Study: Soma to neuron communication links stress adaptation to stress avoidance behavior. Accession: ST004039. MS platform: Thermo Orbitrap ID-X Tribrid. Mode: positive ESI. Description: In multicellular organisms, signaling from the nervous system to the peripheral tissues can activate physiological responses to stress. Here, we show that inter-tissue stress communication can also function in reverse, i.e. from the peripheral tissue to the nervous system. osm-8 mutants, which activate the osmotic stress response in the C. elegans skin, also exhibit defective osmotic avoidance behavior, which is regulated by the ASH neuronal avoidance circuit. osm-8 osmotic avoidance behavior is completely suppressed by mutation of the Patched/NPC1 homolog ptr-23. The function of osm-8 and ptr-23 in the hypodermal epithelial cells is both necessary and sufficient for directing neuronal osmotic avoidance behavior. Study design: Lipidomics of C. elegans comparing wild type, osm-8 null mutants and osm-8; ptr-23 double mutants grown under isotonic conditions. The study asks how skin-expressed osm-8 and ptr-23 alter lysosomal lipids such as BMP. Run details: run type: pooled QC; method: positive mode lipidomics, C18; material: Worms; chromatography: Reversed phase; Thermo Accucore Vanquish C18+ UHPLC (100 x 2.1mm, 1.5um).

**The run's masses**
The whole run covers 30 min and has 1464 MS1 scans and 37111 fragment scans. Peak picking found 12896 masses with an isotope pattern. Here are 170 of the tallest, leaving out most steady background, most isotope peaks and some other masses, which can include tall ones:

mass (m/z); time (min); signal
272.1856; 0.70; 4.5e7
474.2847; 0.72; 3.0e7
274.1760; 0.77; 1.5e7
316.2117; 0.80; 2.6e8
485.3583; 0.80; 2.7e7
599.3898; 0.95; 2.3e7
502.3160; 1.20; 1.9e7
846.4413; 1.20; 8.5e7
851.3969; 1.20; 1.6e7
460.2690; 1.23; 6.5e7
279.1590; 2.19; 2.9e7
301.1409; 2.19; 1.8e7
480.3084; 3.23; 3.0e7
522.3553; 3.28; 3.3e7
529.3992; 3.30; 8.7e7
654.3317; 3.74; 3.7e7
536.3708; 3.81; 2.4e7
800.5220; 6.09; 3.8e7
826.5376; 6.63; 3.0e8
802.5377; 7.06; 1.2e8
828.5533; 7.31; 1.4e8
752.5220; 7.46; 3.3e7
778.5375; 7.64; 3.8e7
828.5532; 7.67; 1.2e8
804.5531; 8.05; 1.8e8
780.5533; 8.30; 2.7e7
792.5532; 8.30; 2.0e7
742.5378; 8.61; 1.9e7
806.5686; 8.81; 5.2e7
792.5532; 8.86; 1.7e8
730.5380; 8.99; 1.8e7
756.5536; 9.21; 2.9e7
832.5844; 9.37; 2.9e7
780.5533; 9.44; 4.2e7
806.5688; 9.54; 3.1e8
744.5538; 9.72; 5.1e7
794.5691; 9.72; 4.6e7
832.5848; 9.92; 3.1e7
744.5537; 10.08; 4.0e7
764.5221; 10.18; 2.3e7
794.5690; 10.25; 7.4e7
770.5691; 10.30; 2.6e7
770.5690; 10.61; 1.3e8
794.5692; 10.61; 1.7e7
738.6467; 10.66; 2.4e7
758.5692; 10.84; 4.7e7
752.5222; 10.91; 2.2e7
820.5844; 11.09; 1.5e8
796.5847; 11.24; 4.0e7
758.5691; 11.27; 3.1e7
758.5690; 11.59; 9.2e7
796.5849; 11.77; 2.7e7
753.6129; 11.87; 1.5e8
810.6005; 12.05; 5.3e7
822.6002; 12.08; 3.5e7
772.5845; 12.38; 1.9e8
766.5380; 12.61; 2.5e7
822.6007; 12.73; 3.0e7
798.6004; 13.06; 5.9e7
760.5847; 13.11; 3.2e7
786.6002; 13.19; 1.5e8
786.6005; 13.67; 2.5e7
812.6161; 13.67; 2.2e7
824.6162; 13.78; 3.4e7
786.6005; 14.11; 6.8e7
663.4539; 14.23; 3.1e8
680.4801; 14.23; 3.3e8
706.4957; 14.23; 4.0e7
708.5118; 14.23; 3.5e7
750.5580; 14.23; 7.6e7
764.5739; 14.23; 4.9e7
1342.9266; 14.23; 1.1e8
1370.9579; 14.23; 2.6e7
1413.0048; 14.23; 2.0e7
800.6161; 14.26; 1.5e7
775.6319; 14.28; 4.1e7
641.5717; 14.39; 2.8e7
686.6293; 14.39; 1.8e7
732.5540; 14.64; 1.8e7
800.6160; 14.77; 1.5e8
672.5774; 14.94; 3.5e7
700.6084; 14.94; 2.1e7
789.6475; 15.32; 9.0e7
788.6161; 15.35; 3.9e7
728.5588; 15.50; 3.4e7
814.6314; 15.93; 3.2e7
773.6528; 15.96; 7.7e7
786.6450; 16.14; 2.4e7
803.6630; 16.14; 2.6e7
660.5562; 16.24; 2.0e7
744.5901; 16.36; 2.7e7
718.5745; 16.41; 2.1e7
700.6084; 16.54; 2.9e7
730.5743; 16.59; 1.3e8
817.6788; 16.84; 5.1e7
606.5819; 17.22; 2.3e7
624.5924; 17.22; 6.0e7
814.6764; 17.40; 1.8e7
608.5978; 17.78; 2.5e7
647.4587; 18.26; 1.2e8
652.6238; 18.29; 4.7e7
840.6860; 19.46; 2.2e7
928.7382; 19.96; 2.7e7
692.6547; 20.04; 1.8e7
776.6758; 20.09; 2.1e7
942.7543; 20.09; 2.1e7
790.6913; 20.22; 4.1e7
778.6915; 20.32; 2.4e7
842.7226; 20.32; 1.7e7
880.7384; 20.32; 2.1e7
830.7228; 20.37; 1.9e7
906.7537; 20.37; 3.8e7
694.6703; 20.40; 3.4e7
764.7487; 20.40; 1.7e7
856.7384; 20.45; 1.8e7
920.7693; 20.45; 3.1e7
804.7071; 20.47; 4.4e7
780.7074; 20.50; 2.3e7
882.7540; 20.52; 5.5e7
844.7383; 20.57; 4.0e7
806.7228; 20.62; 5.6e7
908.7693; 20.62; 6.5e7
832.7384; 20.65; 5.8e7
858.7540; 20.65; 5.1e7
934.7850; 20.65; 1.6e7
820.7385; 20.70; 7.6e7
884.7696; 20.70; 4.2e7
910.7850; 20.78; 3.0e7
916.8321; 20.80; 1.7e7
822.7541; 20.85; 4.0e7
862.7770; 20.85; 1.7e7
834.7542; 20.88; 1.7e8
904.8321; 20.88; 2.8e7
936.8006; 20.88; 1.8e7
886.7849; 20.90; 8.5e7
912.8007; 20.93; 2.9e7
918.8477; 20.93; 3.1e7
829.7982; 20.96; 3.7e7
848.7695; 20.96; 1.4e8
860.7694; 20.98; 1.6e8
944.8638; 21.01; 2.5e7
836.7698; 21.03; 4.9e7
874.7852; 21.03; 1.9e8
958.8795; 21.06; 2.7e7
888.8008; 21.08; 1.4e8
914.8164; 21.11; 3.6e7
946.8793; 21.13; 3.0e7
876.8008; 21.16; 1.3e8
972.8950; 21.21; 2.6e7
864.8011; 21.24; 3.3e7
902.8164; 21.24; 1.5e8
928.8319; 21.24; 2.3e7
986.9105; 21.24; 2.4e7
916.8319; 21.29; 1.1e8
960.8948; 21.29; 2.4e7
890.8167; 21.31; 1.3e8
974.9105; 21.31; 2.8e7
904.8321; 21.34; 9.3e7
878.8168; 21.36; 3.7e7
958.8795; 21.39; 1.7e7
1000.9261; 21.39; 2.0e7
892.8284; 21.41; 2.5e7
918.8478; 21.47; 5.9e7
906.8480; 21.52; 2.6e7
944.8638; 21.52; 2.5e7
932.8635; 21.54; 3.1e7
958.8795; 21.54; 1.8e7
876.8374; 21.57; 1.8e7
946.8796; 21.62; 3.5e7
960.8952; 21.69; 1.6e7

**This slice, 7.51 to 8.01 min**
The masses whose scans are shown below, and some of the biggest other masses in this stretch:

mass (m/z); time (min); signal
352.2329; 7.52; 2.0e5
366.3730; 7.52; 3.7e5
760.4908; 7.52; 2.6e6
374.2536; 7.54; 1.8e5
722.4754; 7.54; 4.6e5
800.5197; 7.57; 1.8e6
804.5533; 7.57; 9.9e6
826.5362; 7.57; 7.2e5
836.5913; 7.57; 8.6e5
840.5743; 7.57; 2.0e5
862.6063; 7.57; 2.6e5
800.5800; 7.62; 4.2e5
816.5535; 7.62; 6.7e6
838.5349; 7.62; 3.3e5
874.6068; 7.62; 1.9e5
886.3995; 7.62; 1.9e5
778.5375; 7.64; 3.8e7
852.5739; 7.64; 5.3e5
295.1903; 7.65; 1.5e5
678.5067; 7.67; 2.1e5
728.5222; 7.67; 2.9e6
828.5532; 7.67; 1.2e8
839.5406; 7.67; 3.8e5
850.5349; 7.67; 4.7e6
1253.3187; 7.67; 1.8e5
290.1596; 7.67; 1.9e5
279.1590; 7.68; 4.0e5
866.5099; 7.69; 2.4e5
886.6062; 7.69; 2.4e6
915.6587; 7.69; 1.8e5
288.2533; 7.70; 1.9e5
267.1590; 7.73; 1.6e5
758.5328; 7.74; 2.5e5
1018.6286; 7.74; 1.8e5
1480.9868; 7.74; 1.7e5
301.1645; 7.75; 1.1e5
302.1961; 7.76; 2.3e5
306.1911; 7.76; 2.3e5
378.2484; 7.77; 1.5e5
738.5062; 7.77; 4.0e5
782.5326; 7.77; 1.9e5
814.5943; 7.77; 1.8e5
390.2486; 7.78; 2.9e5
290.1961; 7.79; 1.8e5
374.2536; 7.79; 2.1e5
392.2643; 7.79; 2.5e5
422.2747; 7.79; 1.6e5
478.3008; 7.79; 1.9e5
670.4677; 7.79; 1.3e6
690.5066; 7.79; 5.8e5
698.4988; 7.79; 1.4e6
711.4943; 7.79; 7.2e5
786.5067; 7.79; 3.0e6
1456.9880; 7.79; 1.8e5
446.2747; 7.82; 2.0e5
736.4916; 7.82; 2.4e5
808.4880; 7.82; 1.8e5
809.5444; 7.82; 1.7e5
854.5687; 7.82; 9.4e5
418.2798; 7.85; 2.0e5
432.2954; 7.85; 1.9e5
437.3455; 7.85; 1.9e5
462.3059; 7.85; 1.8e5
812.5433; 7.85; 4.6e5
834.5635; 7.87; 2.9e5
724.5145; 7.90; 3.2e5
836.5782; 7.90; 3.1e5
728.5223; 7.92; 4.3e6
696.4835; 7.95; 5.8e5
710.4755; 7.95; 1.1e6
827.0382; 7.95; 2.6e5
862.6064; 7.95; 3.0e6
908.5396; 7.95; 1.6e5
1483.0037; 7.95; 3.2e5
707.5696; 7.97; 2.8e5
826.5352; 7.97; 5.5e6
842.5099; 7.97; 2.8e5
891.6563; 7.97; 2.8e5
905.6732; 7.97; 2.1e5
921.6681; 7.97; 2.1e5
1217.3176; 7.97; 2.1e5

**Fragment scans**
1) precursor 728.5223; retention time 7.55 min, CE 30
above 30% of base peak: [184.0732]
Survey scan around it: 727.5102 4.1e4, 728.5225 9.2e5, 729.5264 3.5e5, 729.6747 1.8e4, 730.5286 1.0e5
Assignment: Lipid PC 32:3 (C40H74NO8P, [M+H]+); chains and positions are not fixed. Confidence 0.97.
Annotated peaks:
m/z 184.0732 C5H15NO4P+

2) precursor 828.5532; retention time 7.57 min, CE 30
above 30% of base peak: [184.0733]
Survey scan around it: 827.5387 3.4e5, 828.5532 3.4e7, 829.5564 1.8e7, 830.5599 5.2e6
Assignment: Likely formula C48H78NO8P ([M+H]+, ion C48H79NO8P+). Confidence 0.99. Class: Glycerophospholipids.
Annotated peaks:
m/z 184.0733 C5H15NO4P+

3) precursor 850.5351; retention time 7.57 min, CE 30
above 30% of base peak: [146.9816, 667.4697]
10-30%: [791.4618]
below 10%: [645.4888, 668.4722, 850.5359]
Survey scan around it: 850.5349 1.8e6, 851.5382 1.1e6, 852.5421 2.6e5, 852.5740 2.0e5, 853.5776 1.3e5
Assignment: Comes out with scan 2, and the two masses fit one molecule, C48H78NO8P, as [M+H]+ there and [M+Na]+ here. So this ion is probably C48H78NNaO8P+.
Annotated peaks:
m/z 146.9816 C2H5NaO4P+
m/z 791.4618 C45H69NaO8P+
m/z 850.5359 C48H78NNaO8P+ precursor

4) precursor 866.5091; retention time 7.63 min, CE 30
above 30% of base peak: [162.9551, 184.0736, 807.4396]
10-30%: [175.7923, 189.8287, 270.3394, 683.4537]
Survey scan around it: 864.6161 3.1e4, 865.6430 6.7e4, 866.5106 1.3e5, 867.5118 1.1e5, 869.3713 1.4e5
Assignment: Appears at about the same time as scan 2, and together they fit one molecule, C48H78NO8P, as [M+H]+ there and [M+K]+ here. Lipid PC 40:9 (C48H78NO8P, [M+K]+); chains and positions are not fixed. This ion alone may not settle the call. Confidence 0.90.
Annotated peaks:
m/z 162.9551 C2H5KO4P+
m/z 683.4537 C40H69KO4P+

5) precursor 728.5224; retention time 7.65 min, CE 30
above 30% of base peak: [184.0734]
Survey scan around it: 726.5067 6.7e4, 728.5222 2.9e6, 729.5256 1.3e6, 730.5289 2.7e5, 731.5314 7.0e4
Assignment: Lipid PC 32:3 (C40H74NO8P, [M+H]+); chains and positions are not fixed. Confidence 0.97.
Annotated peaks:
m/z 184.0734 C5H15NO4P+

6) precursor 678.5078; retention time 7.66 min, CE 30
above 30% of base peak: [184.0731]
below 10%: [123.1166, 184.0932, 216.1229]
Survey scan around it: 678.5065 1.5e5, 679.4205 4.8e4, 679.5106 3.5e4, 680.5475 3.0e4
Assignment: Lipid PC 28:0 (C36H72NO8P, [M+H]+); chains and positions are not fixed. Confidence 0.93.
Annotated peaks:
m/z 123.1166 C9H15+
m/z 184.0731 C5H15NO4P+
m/z 216.1229 C10H18NO4+

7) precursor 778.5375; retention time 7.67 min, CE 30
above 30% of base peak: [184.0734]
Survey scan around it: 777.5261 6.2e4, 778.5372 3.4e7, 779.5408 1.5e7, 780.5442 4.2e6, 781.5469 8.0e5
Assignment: Likely formula C44H76NO8P ([M+H]+, ion C44H77NO8P+). Confidence 0.97. Class: Glycerophospholipids.
Annotated peaks:
m/z 184.0734 C5H15NO4P+

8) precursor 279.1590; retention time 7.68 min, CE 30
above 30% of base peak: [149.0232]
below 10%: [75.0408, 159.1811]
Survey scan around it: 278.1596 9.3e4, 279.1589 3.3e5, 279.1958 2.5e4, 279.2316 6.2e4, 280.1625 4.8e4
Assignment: The ion is C16H23O4+. Confidence 0.97. Class: Benzene and substituted derivatives.
Possible structures for C16H22O4 [M+H]+ (probability):
Dibutyl phthalate, CCCCOC(=O)c1ccccc1C(=O)OCCCC: 26%
Diisobutyl phthalate, CC(C)COC(=O)c1ccccc1C(=O)OCC(C)C: 6%
Octyl hydrogen phthalate, CCCCCCCCOC(=O)c1ccccc1C(=O)O: 5%
not listed: 63%
Annotated peaks:
m/z 149.0232 C8H5O3+

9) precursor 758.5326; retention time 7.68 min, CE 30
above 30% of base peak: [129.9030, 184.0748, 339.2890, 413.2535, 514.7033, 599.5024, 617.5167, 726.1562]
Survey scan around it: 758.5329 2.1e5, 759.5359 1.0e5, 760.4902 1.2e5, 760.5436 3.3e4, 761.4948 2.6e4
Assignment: The ion is C41H77NO9P+. Confidence 0.98. Class: Glycerophospholipids.
Annotated peaks:
m/z 184.0748 C12H10NO+
m/z 339.2890 C21H39O3+
m/z 599.5024 C39H67O4+

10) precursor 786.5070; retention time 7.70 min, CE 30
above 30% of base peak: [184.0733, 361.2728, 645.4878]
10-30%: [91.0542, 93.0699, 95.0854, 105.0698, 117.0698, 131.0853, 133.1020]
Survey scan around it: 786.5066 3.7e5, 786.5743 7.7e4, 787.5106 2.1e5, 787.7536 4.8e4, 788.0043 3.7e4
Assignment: The ion is C45H73NO8P+. Confidence 1.00. Class: Glycerophospholipids.
Annotated peaks:
m/z 91.0542 C7H7+
m/z 93.0699 C7H9+
m/z 95.0854 C7H11+
m/z 105.0698 C8H9+
m/z 117.0698 C9H9+
m/z 131.0853 C10H11+
m/z 184.0733 C5H15NO4P+
m/z 361.2728 C23H37O3+
m/z 645.4878 C43H65O4+

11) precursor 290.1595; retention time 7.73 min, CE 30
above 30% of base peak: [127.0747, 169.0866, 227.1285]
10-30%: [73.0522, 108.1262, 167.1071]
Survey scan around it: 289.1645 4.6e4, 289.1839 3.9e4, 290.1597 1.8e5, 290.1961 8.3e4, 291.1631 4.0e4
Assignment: The ion is C13H24NO6+. Confidence 0.97.
Annotated peaks:
m/z 127.0747 C7H11O2+
m/z 167.1071 C10H15O2+
m/z 169.0866 C9H13O3+

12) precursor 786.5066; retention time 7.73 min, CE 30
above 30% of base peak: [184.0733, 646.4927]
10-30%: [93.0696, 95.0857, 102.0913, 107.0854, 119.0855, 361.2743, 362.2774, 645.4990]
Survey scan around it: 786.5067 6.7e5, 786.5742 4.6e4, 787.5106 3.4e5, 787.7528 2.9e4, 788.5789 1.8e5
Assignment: The ion is C45H73NO8P+. Confidence 0.91. Class: Glycerophospholipids.
Annotated peaks:
m/z 93.0696 C7H9+
m/z 95.0857 C7H11+
m/z 102.0913 C5H12NO+
m/z 107.0854 C8H11+
m/z 119.0855 C9H11+
m/z 184.0733 C5H15NO4P+
m/z 645.4990 C40H70O4P+

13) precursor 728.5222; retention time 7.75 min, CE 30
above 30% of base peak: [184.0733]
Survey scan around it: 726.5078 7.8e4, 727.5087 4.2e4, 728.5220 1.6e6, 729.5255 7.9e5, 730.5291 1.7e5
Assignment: Lipid PC 32:3 (C40H74NO8P, [M+H]+); chains and positions are not fixed. Confidence 0.97.
Annotated peaks:
m/z 184.0733 C5H15NO4P+

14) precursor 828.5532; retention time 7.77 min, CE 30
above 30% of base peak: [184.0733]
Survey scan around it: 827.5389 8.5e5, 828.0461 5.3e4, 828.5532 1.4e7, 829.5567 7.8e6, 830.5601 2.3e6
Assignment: Appears at about the same time as scan 4, and the two masses fit one molecule, C48H78NO8P, as [M+K]+ there and [M+H]+ here. That would make the ion C48H79NO8P+.
Annotated peaks:
m/z 184.0733 C5H15NO4P+

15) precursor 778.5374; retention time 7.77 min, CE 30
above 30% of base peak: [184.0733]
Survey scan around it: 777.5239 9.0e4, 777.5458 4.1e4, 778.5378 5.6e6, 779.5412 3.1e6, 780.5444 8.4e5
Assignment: Likely formula C44H76NO8P ([M+H]+, ion C44H77NO8P+). Confidence 0.97. Class: Glycerophospholipids.
Annotated peaks:
m/z 184.0733 C5H15NO4P+

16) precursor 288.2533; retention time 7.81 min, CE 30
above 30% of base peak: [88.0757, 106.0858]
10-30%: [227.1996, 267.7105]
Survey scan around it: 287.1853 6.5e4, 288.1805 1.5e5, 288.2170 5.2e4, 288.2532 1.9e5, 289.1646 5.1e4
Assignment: Lauryl diethanolamide, CCCCCCCCCCCC(=O)N(CCO)CCO or a close isomer (C16H33NO3, [M+H]+). Confidence 0.99. Class: Fatty Acyls.
Possible structures for C16H33NO3 [M+H]+ (probability):
Lauryl diethanolamide, CCCCCCCCCCCC(=O)N(CCO)CCO: 16%
not listed: 84%
Annotated peaks:
m/z 88.0757 C4H10NO+
m/z 106.0858 C4H12NO2+
m/z 227.1996 C14H27O2+

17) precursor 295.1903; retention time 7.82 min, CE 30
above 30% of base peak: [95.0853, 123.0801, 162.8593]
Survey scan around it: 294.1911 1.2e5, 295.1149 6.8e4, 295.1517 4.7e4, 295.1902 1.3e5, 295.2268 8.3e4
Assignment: The ion is C17H27O4+. Confidence 0.97.
Annotated peaks:
m/z 95.0853 C7H11+
m/z 123.0801 C8H11O+

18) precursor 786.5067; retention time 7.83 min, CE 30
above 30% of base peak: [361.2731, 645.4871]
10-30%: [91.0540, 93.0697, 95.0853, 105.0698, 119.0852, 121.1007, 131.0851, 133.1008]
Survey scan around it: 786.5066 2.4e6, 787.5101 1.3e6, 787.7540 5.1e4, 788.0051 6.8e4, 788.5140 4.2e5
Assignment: The ion is C45H73NO8P+. Confidence 1.00. Class: Glycerophospholipids.
Annotated peaks:
m/z 91.0540 C7H7+
m/z 93.0697 C7H9+
m/z 95.0853 C7H11+
m/z 105.0698 C8H9+
m/z 119.0852 C9H11+
m/z 121.1007 C9H13+
m/z 131.0851 C10H11+
m/z 133.1008 C10H13+
m/z 361.2731 C23H37O3+
m/z 645.4871 C43H65O4+

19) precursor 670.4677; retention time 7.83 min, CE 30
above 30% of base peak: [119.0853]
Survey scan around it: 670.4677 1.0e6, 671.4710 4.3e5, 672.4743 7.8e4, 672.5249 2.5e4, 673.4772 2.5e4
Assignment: Ion formula probably C40H64NO7+. Confidence 0.77.
Annotated peaks:
m/z 119.0853 C9H11+

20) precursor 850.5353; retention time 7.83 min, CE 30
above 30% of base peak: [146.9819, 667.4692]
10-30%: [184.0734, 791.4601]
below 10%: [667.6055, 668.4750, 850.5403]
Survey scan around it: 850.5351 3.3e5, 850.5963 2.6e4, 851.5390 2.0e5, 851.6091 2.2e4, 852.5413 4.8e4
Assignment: Appears at about the same time as scan 4, and together they fit one molecule, C48H78NO8P, as [M+K]+ there and [M+Na]+ here. The ion is then C48H78NNaO8P+.
Annotated peaks:
m/z 146.9819 C2H5NaO4P+
m/z 791.4601 C45H69NaO8P+
m/z 850.5403 C48H78NNaO8P+ precursor

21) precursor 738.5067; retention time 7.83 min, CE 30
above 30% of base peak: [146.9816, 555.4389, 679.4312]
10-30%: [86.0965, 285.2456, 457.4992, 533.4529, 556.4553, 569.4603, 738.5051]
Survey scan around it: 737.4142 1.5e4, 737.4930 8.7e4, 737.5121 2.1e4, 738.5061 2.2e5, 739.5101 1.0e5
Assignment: Ion formula probably C39H74NNaO8P+.
Annotated peaks:
m/z 86.0965 C5H12N+
m/z 146.9816 C2H5NaO4P+
m/z 285.2456 C20H31N+•
m/z 533.4529 C32H62NaO4+
m/z 679.4312 C36H65NaO8P+
m/z 738.5051 C39H74NNaO8P+ precursor

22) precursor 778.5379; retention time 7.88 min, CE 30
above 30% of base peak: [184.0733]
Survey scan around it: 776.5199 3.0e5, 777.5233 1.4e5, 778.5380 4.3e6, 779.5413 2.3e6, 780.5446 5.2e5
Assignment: Likely formula C44H76NO8P ([M+H]+, ion C44H77NO8P+). Confidence 0.97. Class: Glycerophospholipids.
Annotated peaks:
m/z 184.0733 C5H15NO4P+

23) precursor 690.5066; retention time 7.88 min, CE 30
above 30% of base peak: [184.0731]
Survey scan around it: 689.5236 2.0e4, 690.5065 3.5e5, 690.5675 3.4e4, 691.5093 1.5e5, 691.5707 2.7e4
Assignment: Fragments are those of a phosphatidylcholine. Mass fits PC 29:1, C37H72NO8P, as [M+H]+.
Annotated peaks:
m/z 184.0731 C5H15NO4P+

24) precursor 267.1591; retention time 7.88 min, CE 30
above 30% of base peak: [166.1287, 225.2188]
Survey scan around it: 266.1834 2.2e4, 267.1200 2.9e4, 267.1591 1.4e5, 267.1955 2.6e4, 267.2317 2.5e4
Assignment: The ion is C15H23O4+. A better scan would help confirm this. Much of the strong signal is not assigned to this ion.

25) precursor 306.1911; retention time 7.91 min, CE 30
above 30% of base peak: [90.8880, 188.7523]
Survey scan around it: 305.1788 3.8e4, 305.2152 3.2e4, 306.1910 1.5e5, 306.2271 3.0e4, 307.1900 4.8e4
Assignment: Ion formula probably C14H28NO6+. A better scan would help confirm this. Much of the strong signal is not assigned to this ion.

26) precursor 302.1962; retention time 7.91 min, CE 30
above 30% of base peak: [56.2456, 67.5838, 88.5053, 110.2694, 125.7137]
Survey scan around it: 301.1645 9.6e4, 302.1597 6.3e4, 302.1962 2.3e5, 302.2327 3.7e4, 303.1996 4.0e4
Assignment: The ion is C15H28NO5+. A better scan would help confirm this. Much of the strong signal is not assigned to this ion.

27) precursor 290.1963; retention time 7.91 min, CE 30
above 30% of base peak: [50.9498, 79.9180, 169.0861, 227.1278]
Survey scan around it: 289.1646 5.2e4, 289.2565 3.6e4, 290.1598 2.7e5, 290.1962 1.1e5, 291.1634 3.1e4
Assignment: Ion formula probably C14H28NO5+. A better scan would help confirm this. Much of the strong signal is not assigned to this ion. The spectrum may be mixed.

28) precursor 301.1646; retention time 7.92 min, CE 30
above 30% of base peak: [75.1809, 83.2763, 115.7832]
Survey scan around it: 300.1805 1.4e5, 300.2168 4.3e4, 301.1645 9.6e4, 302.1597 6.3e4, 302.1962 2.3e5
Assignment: Ion formula probably C15H25O6+. This ion alone may not settle the call. Much of the strong signal is not assigned to this ion.

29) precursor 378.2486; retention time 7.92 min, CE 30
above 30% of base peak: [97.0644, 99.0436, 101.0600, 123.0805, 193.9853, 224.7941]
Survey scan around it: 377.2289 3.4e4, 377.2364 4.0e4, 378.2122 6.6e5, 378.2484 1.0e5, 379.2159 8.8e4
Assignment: Ion formula probably C18H36NO7+. A better scan would help confirm this. Confidence 0.89. The spectrum may be mixed.
Annotated peaks:
m/z 97.0644 C6H9O+
m/z 99.0436 C5H7O2+
m/z 101.0600 C5H9O2+
m/z 123.0805 C8H11O+

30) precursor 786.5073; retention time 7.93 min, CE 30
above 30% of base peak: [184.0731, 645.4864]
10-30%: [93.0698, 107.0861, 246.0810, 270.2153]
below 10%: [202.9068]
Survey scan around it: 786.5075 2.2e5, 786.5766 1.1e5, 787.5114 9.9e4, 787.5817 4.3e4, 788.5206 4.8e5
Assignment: The ion is C45H73NO8P+. Confidence 0.95. Class: Glycerophospholipids.
Annotated peaks:
m/z 93.0698 C7H9+
m/z 107.0861 C8H11+
m/z 184.0731 C5H15NO4P+
m/z 645.4864 C43H65O4+

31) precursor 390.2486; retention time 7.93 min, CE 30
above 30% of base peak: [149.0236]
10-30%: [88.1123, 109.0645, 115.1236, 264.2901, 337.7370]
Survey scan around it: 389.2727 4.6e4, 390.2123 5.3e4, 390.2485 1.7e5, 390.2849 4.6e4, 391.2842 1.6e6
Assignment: Ion formula probably C19H36NO7+. Confidence 0.66.
Annotated peaks:
m/z 88.1123 C5H14N+
m/z 109.0645 C7H9O+
m/z 149.0236 C8H5O3+

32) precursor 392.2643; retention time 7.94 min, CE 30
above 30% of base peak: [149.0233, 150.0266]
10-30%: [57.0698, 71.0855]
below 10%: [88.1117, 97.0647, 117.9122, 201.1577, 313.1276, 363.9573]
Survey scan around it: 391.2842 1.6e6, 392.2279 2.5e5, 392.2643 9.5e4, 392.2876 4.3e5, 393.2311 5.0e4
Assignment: Ion formula probably C19H38NO7+. This spectrum alone may not be enough to confirm it. Confidence 0.66. The spectrum may be mixed.
Annotated peaks:
m/z 57.0698 C4H9+
m/z 71.0855 C5H11+
m/z 97.0647 C6H9O+
m/z 149.0233 C8H5O3+

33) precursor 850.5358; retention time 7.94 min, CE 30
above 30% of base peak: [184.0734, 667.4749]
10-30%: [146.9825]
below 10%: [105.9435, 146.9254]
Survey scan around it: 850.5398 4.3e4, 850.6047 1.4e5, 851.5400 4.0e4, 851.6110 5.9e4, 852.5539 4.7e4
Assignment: This mass peaks at the same time as that of scan 4, and together they fit one molecule, C48H78NO8P, as [M+K]+ there and [M+Na]+ here. The ion is then C48H78NNaO8P+.
Annotated peaks:
m/z 146.9825 C2H5NaO4P+

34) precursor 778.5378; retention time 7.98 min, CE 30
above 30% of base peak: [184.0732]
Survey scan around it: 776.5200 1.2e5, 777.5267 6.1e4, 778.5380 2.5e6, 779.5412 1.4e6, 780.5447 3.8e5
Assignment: Likely formula C44H76NO8P ([M+H]+, ion C44H77NO8P+). Confidence 0.97. Class: Glycerophospholipids.
Annotated peaks:
m/z 184.0732 C5H15NO4P+

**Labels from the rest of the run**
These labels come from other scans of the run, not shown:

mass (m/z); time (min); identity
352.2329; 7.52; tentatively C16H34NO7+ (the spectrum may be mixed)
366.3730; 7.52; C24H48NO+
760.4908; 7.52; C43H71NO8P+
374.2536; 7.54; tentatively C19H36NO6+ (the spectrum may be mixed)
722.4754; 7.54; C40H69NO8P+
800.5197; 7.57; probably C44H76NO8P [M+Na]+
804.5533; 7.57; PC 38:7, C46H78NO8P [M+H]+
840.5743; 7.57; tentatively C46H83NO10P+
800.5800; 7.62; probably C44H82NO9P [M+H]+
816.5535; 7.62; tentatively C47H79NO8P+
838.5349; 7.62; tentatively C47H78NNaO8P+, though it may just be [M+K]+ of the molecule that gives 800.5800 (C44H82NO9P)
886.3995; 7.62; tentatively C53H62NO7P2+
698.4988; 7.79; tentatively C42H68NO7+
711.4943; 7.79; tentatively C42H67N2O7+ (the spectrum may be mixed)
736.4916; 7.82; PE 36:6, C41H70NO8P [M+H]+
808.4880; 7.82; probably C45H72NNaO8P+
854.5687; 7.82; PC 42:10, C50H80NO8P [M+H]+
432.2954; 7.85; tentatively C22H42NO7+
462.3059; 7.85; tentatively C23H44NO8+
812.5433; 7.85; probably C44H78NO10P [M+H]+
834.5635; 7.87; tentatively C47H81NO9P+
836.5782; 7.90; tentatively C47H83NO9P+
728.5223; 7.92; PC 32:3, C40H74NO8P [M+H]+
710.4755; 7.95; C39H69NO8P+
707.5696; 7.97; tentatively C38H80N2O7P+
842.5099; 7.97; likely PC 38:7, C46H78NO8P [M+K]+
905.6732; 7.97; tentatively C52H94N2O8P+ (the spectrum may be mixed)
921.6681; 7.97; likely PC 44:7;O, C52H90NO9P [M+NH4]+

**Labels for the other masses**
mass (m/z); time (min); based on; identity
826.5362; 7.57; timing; probably [M+Na]+ of the molecule that gives 804.5533 (PC 38:7)
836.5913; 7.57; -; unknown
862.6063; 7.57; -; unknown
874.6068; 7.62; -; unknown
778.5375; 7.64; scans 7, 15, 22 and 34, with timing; probably [M+H]+ of the molecule that gives 800.5197 (C44H76NO8P)
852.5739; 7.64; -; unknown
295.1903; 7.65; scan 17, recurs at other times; C17H27O4+ (perhaps background, or a peak's tail)
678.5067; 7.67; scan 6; PC 28:0, C36H72NO8P [M+H]+
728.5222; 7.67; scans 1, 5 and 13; PC 32:3, C40H74NO8P [M+H]+
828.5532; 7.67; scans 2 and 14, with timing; probably [M+H]+ of the molecule that gives 866.5099 (likely PC 40:9)
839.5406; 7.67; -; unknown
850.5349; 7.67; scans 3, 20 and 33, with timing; probably [M+Na]+ of the molecule that gives 866.5099 (likely PC 40:9)
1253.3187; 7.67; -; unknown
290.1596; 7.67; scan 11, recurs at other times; C13H24NO6+ (perhaps background, or a peak's tail)
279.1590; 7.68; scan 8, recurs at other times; C16H23O4+ (perhaps background, or a peak's tail)
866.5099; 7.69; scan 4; likely PC 40:9, C48H78NO8P [M+K]+
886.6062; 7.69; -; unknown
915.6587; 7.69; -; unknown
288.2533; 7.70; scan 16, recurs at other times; Lauryl diethanolamide or an isomer, C16H33NO3 [M+H]+, usually a lab contaminant (perhaps background, or a peak's tail)
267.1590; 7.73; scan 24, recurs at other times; probably C15H23O4+ (the spectrum may be mixed) (perhaps background, or a peak's tail)
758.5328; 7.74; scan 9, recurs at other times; C41H77NO9P+ (perhaps background, or a peak's tail)
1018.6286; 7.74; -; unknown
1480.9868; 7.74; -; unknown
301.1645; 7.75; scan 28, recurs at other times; tentatively C15H25O6+ (the spectrum may be mixed) (perhaps background, or a peak's tail)
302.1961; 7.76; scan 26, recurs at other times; probably C15H28NO5+ (the spectrum may be mixed) (perhaps background, or a peak's tail)
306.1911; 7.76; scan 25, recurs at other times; tentatively C14H28NO6+ (the spectrum may be mixed) (perhaps background, or a peak's tail)
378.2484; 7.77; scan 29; tentatively C18H36NO7+ (the spectrum may be mixed)
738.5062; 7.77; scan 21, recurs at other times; tentatively C39H74NNaO8P+ (perhaps background, or a peak's tail)
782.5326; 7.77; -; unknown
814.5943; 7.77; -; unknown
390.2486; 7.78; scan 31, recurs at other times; tentatively C19H36NO7+ (perhaps background, or a peak's tail)
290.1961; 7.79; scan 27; tentatively C14H28NO5+ (the spectrum may be mixed)
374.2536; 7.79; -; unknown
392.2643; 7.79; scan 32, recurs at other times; tentatively C19H38NO7+ (the spectrum may be mixed) (perhaps background, or a peak's tail)
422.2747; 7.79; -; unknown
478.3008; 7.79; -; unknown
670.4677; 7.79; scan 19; tentatively C40H64NO7+
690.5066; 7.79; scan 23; PC 29:1, C37H72NO8P [M+H]+
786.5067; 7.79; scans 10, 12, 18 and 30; C45H73NO8P+
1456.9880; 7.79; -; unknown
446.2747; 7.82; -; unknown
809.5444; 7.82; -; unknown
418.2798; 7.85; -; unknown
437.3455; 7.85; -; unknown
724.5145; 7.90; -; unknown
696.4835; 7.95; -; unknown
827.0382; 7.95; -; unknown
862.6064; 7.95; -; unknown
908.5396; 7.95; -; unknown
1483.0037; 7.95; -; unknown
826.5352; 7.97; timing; probably [M+Na]+ of the molecule that gives 842.5099 (likely PC 38:7)
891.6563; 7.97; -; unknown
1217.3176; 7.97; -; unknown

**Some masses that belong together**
- At 7.57 min, 2 masses probably come from one molecule, PC 38:7 (C46H78NO8P): 804.5533 [M+H]+ and 826.5362 [M+Na]+.
- At 7.57 min, 2 masses probably come from one molecule, C44H76NO8P: 800.5197 [M+Na]+ and 778.5375 [M+H]+.
- At 7.69 min, 3 masses probably come from one molecule, likely PC 40:9 (C48H78NO8P): 866.5099 [M+K]+, 828.5532 [M+H]+ and 850.5349 [M+Na]+.
- At 7.97 min, 2 masses probably come from one molecule, likely PC 38:7 (C46H78NO8P): 842.5099 [M+K]+ and 826.5352 [M+Na]+.